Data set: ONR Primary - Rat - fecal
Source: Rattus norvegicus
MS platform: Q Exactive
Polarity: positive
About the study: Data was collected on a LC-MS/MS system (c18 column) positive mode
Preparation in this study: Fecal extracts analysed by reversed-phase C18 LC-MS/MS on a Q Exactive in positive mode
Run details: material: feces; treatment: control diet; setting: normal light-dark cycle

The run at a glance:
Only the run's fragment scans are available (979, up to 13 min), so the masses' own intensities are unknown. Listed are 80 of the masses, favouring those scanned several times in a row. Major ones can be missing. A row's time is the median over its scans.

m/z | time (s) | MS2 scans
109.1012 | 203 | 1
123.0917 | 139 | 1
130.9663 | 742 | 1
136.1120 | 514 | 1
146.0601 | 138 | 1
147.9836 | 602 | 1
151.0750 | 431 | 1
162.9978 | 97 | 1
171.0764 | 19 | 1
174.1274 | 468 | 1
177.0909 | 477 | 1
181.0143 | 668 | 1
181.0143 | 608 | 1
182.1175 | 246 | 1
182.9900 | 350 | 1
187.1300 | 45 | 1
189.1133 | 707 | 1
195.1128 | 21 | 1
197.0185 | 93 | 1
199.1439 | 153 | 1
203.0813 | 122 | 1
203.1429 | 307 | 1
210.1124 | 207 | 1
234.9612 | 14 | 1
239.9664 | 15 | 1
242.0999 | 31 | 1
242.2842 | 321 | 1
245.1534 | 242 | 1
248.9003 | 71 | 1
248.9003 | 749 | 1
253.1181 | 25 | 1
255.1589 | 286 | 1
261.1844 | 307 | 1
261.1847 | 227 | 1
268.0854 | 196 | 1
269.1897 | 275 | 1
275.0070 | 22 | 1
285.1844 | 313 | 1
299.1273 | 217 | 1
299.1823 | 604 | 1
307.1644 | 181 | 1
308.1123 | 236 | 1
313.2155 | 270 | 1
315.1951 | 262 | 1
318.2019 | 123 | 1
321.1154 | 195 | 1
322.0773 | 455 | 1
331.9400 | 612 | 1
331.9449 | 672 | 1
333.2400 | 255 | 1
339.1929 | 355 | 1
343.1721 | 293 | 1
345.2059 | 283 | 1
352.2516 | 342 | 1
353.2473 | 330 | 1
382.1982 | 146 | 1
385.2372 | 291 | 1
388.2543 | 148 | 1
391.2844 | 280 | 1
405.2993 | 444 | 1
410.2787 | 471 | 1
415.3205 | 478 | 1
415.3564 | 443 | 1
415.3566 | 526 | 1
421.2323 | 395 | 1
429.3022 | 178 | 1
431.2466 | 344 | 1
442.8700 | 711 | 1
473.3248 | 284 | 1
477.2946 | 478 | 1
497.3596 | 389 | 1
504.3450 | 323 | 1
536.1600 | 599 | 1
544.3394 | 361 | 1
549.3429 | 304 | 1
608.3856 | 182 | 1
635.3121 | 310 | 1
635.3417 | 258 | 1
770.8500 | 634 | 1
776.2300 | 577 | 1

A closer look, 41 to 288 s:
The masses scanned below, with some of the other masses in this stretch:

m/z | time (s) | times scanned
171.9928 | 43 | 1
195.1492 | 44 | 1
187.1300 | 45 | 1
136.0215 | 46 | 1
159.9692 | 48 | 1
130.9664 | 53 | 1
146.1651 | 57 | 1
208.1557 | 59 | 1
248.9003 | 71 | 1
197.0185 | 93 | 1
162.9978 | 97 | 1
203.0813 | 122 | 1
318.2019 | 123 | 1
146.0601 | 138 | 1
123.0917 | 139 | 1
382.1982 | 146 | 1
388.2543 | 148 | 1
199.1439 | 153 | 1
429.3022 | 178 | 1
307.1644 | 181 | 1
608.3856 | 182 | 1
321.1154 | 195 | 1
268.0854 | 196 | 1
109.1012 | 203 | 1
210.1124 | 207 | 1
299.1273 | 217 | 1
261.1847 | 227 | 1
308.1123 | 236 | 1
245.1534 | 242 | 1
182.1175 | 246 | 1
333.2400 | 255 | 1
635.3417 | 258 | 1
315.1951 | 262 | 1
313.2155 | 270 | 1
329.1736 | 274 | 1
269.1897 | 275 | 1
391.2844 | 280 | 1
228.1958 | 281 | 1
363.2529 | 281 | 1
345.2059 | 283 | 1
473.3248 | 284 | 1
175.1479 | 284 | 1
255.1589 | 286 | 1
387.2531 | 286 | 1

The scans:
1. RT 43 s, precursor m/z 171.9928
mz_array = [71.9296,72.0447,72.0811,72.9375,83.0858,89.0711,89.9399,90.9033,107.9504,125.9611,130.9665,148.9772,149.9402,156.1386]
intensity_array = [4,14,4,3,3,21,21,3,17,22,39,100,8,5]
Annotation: Likely inorganic or metal-containing ion.

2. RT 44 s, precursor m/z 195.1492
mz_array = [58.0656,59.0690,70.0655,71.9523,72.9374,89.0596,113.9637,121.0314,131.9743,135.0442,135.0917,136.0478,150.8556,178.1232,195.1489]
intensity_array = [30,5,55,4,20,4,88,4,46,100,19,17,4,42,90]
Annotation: Ion C11H19N2O+, likely [M+NH4]+ of C11H15NO; structure open.

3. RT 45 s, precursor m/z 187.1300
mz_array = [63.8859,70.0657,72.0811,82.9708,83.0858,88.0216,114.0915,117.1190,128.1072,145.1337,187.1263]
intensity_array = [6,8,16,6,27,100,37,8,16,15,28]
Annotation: By mass alone: 145.1337 C7H17N2O+, 128.1072 C7H14NO+, 114.0915 C6H12NO+.

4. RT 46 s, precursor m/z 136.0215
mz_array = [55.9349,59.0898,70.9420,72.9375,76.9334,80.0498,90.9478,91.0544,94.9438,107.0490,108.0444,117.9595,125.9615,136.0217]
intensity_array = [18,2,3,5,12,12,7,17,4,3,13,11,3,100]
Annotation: Likely inorganic or metal-containing ion. A better scan would help confirm this.

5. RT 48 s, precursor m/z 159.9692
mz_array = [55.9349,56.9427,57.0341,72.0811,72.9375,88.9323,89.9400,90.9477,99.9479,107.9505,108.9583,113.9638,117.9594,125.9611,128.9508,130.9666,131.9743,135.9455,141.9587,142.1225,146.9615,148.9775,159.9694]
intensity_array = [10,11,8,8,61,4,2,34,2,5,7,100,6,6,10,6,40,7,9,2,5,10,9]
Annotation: Likely inorganic or metal-containing ion.

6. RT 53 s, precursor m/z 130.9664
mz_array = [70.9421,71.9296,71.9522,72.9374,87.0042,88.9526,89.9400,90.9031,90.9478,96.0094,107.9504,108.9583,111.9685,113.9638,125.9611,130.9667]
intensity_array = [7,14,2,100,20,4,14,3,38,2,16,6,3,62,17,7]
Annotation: Likely inorganic or metal-containing ion.

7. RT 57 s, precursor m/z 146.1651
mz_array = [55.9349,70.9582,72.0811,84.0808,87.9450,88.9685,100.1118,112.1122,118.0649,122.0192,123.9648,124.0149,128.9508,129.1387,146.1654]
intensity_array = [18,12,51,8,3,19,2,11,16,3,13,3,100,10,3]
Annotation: The ion is C7H20N3+. Some main peaks are unassigned, so the spectrum may be mixed.

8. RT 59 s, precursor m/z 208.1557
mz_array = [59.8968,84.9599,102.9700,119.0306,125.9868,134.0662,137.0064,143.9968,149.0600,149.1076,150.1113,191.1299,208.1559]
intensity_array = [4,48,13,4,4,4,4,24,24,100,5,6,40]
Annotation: Best ion formula, uncertain: C10H18N5+.

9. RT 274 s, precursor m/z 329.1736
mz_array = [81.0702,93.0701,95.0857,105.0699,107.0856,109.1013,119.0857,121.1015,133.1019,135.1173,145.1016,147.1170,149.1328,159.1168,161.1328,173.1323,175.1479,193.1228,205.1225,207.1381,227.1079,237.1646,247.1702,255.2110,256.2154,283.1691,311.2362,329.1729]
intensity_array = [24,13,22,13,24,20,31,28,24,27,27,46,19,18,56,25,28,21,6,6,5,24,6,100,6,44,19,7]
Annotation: Ion C20H25O4+, likely [M+H]+ of C20H24O4; structure open. A better scan would help confirm this.
Peak assignments: 81.0702: C6H9+ | 93.0701: C7H9+ | 95.0857: C7H11+ | 105.0699: C8H9+ | 107.0856: C8H11+ | 109.1013: C8H13+ | 119.0857: C9H11+ | 121.1015: C9H13+ | 133.1019: C10H13+ | 135.1173: C10H15+ | 145.1016: C11H13+ | 147.1170: C11H15+ | 149.1328: C11H17+ | 159.1168: C12H15+ | 161.1328: C12H17+ | 173.1323: C13H17+ | 175.1479: C13H19+ | 193.1228: C12H17O2+ | 205.1225: C13H17O2+ | 207.1381: C13H19O2+ | 237.1646: C18H21+ (loss of C2H4O4) | 247.1702: C16H23O2+ (loss of C4H2O2) | 283.1691: C19H23O2+ (loss of CH2O2) | 329.1729: C20H25O4+ precursor

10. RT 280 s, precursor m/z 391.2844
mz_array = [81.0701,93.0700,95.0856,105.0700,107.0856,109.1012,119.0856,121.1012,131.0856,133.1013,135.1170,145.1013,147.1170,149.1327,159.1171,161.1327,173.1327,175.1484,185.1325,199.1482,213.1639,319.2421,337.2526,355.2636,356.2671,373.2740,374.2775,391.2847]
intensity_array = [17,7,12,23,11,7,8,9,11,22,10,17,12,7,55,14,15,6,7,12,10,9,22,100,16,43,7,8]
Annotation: Ion C24H39O4+, likely [M+H]+ of C24H38O4; structure open. Class: Steroids and steroid derivatives.
Peak assignments: 81.0701: C6H9+ | 93.0700: C7H9+ | 95.0856: C7H11+ | 105.0700: C8H9+ | 107.0856: C8H11+ | 109.1012: C8H13+ | 119.0856: C9H11+ | 121.1012: C9H13+ | 131.0856: C10H11+ | 133.1013: C10H13+ | 135.1170: C10H15+ | 145.1013: C11H13+ | 147.1170: C11H15+ | 149.1327: C11H17+ | 159.1171: C12H15+ | 161.1327: C12H17+ | 173.1327: C13H17+ | 175.1484: C13H19+ | 185.1325: C14H17+ | 199.1482: C15H19+ | 213.1639: C16H21+ | 319.2421: C24H31+ | 337.2526: C24H33O+ (loss of 3 H2O) | 355.2636: C24H35O2+ (loss of 2 H2O) | 373.2740: C24H37O3+ (loss of H2O) | 391.2847: C24H39O4+ precursor
Possible structures for C24H38O4 [M+H]+ (probability): 9% CC(CCC(=O)O)C1CCC2C3CC(=O)C4CC(O)CCC4(C)C3CCC12C | 5% 3beta,7beta-Dihydroxychol-5-en-24-oic Acid, CC(CCC(=O)O)C1CCC2C3C(O)C=C4CC(O)CCC4(C)C3CCC12C | 86% other

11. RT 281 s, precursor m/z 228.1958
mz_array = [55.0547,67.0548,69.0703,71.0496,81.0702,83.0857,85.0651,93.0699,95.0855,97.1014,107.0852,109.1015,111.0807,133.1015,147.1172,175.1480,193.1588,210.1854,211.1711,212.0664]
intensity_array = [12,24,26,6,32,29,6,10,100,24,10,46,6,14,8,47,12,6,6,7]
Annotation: The ion is C13H26NO2+.
Peak assignments: 55.0547: C4H7+ | 67.0548: C5H7+ | 69.0703: C5H9+ | 71.0496: C4H7O+ | 81.0702: C6H9+ | 83.0857: C6H11+ | 85.0651: C5H9O+ | 93.0699: C7H9+ | 95.0855: C7H11+ | 97.1014: C7H13+ | 107.0852: C8H11+ | 109.1015: C8H13+ | 111.0807: C7H11O+ | 133.1015: C10H13+ | 147.1172: C11H15+ | 175.1480: C13H19+ (loss of 2 H2O + NH3) | 193.1588: C13H21O+ (loss of H2O + NH3) | 210.1854: C13H24NO+ (loss of H2O)

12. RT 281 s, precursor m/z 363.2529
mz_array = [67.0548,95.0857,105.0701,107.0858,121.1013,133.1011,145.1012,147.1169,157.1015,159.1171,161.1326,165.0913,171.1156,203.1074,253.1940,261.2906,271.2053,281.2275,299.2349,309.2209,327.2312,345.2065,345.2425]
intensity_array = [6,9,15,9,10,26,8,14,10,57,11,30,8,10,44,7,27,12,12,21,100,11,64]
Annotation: The ion is C22H35O4+. Class: Steroids and steroid derivatives.
Peak assignments: 67.0548: C5H7+ | 95.0857: C7H11+ | 105.0701: C8H9+ | 107.0858: C8H11+ | 121.1013: C9H13+ | 133.1011: C10H13+ | 145.1012: C11H13+ | 147.1169: C11H15+ | 157.1015: C12H13+ | 159.1171: C12H15+ | 161.1326: C12H17+ | 165.0913: C10H13O2+ | 203.1074: C13H15O2+ | 271.2053: C19H27O+ (loss of C3H8O3) | 281.2275: C21H29+ | 309.2209: C22H29O+ (loss of 3 H2O) | 327.2312: C22H31O2+ (loss of 2 H2O) | 345.2425: C22H33O3+ (loss of H2O)

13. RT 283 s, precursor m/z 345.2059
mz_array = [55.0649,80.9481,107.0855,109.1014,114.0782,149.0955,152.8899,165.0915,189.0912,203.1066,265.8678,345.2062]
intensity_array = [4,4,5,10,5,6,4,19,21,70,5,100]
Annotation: Best ion formula, uncertain: C21H29O4+.
Peak assignments: 107.0855: C8H11+ | 109.1014: C8H13+ | 149.0955: C10H13O+ | 165.0915: C10H13O2+ | 189.0912: C12H13O2+ | 203.1066: C13H15O2+ | 345.2062: C21H29O4+ precursor

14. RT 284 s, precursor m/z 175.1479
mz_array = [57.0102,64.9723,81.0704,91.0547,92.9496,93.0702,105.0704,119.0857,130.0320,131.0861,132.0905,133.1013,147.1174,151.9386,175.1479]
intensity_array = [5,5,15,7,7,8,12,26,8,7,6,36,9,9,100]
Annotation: The ion is C13H19+.
Peak assignments: 81.0704: C6H9+ (loss of C7H10) | 91.0547: C7H7+ (loss of C6H12) | 93.0702: C7H9+ (loss of C6H10) | 105.0704: C8H9+ (loss of C5H10) | 119.0857: C9H11+ (loss of C4H8) | 131.0861: C10H11+ (loss of C3H8) | 133.1013: C10H13+ (loss of C3H6) | 147.1174: C11H15+ (loss of C2H4) | 175.1479: C13H19+ precursor
Possible structures for C13H20O [M+H-H2O]+ (probability): 12% 2,5,5-trimethyl-1,3,6,7-tetrahydronaphthalen-2-ol, CC1(O)CC=C2C(=CCCC2(C)C)C1 | 3% CC1=CC2=CC(O)CC(C)(C)C2CC1 (in silico) | 85% other

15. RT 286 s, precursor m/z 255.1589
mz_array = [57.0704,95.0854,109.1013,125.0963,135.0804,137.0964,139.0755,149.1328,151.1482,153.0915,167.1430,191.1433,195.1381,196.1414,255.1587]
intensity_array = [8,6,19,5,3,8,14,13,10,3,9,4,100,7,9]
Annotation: Ion C14H23O4+, likely [M+H]+ of C14H22O4; structure open.
Peak assignments: 57.0704: C4H9+ | 95.0854: C7H11+ | 109.1013: C8H13+ | 125.0963: C8H13O+ | 137.0964: C9H13O+ | 139.0755: C8H11O2+ | 149.1328: C11H17+ | 151.1482: C11H19+ | 167.1430: C11H19O+ (loss of C3H4O3) | 195.1381: C12H19O2+ (loss of C2H4O2) | 255.1587: C14H23O4+ precursor

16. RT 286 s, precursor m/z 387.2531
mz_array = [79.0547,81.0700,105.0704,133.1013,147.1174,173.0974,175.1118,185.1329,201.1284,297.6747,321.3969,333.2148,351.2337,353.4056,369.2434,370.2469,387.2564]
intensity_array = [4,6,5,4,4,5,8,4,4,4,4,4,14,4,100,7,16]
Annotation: The ion is C24H35O4+. Class: Steroids and steroid derivatives.
Peak assignments: 81.0700: C6H9+ | 105.0704: C8H9+ | 133.1013: C10H13+ | 147.1174: C11H15+ | 175.1118: C12H15O+ | 369.2434: C24H33O3+ (loss of H2O) | 387.2564: C24H35O4+ precursor

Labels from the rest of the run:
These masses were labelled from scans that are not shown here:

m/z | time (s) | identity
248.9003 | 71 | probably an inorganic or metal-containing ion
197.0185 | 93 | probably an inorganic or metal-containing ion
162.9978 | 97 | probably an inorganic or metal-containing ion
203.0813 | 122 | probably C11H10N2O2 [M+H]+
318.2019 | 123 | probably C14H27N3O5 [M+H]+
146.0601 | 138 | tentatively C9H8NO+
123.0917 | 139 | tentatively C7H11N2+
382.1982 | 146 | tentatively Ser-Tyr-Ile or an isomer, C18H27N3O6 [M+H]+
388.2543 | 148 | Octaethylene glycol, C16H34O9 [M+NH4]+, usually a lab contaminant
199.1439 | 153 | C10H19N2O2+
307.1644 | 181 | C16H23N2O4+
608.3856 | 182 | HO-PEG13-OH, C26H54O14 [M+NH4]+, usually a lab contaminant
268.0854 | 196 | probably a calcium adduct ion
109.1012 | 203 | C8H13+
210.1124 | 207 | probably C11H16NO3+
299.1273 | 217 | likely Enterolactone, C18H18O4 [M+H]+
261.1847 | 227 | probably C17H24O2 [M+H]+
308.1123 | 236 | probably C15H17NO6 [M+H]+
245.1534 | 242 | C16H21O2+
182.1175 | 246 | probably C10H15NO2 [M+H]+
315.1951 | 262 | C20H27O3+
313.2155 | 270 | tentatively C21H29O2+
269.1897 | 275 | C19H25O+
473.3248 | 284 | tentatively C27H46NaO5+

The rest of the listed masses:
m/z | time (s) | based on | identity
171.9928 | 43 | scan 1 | probably an inorganic or metal-containing ion
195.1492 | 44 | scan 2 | probably C11H15NO [M+NH4]+
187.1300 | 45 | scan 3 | unknown
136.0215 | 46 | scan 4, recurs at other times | probably an inorganic or metal-containing ion (perhaps background, or a peak's tail)
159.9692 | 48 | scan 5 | probably an inorganic or metal-containing ion
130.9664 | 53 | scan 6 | probably an inorganic or metal-containing ion
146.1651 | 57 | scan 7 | probably C7H20N3+ (the spectrum may be mixed)
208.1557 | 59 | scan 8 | tentatively C10H18N5+
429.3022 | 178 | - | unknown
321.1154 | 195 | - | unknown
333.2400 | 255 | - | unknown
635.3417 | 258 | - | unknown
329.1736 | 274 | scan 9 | probably C20H24O4 [M+H]+
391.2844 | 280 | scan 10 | probably C24H38O4 [M+H]+
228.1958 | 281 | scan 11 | C13H26NO2+
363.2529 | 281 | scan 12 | C22H35O4+
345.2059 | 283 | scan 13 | tentatively C21H29O4+
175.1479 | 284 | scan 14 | C13H19+
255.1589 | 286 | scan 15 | probably C14H22O4 [M+H]+
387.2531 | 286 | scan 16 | C24H35O4+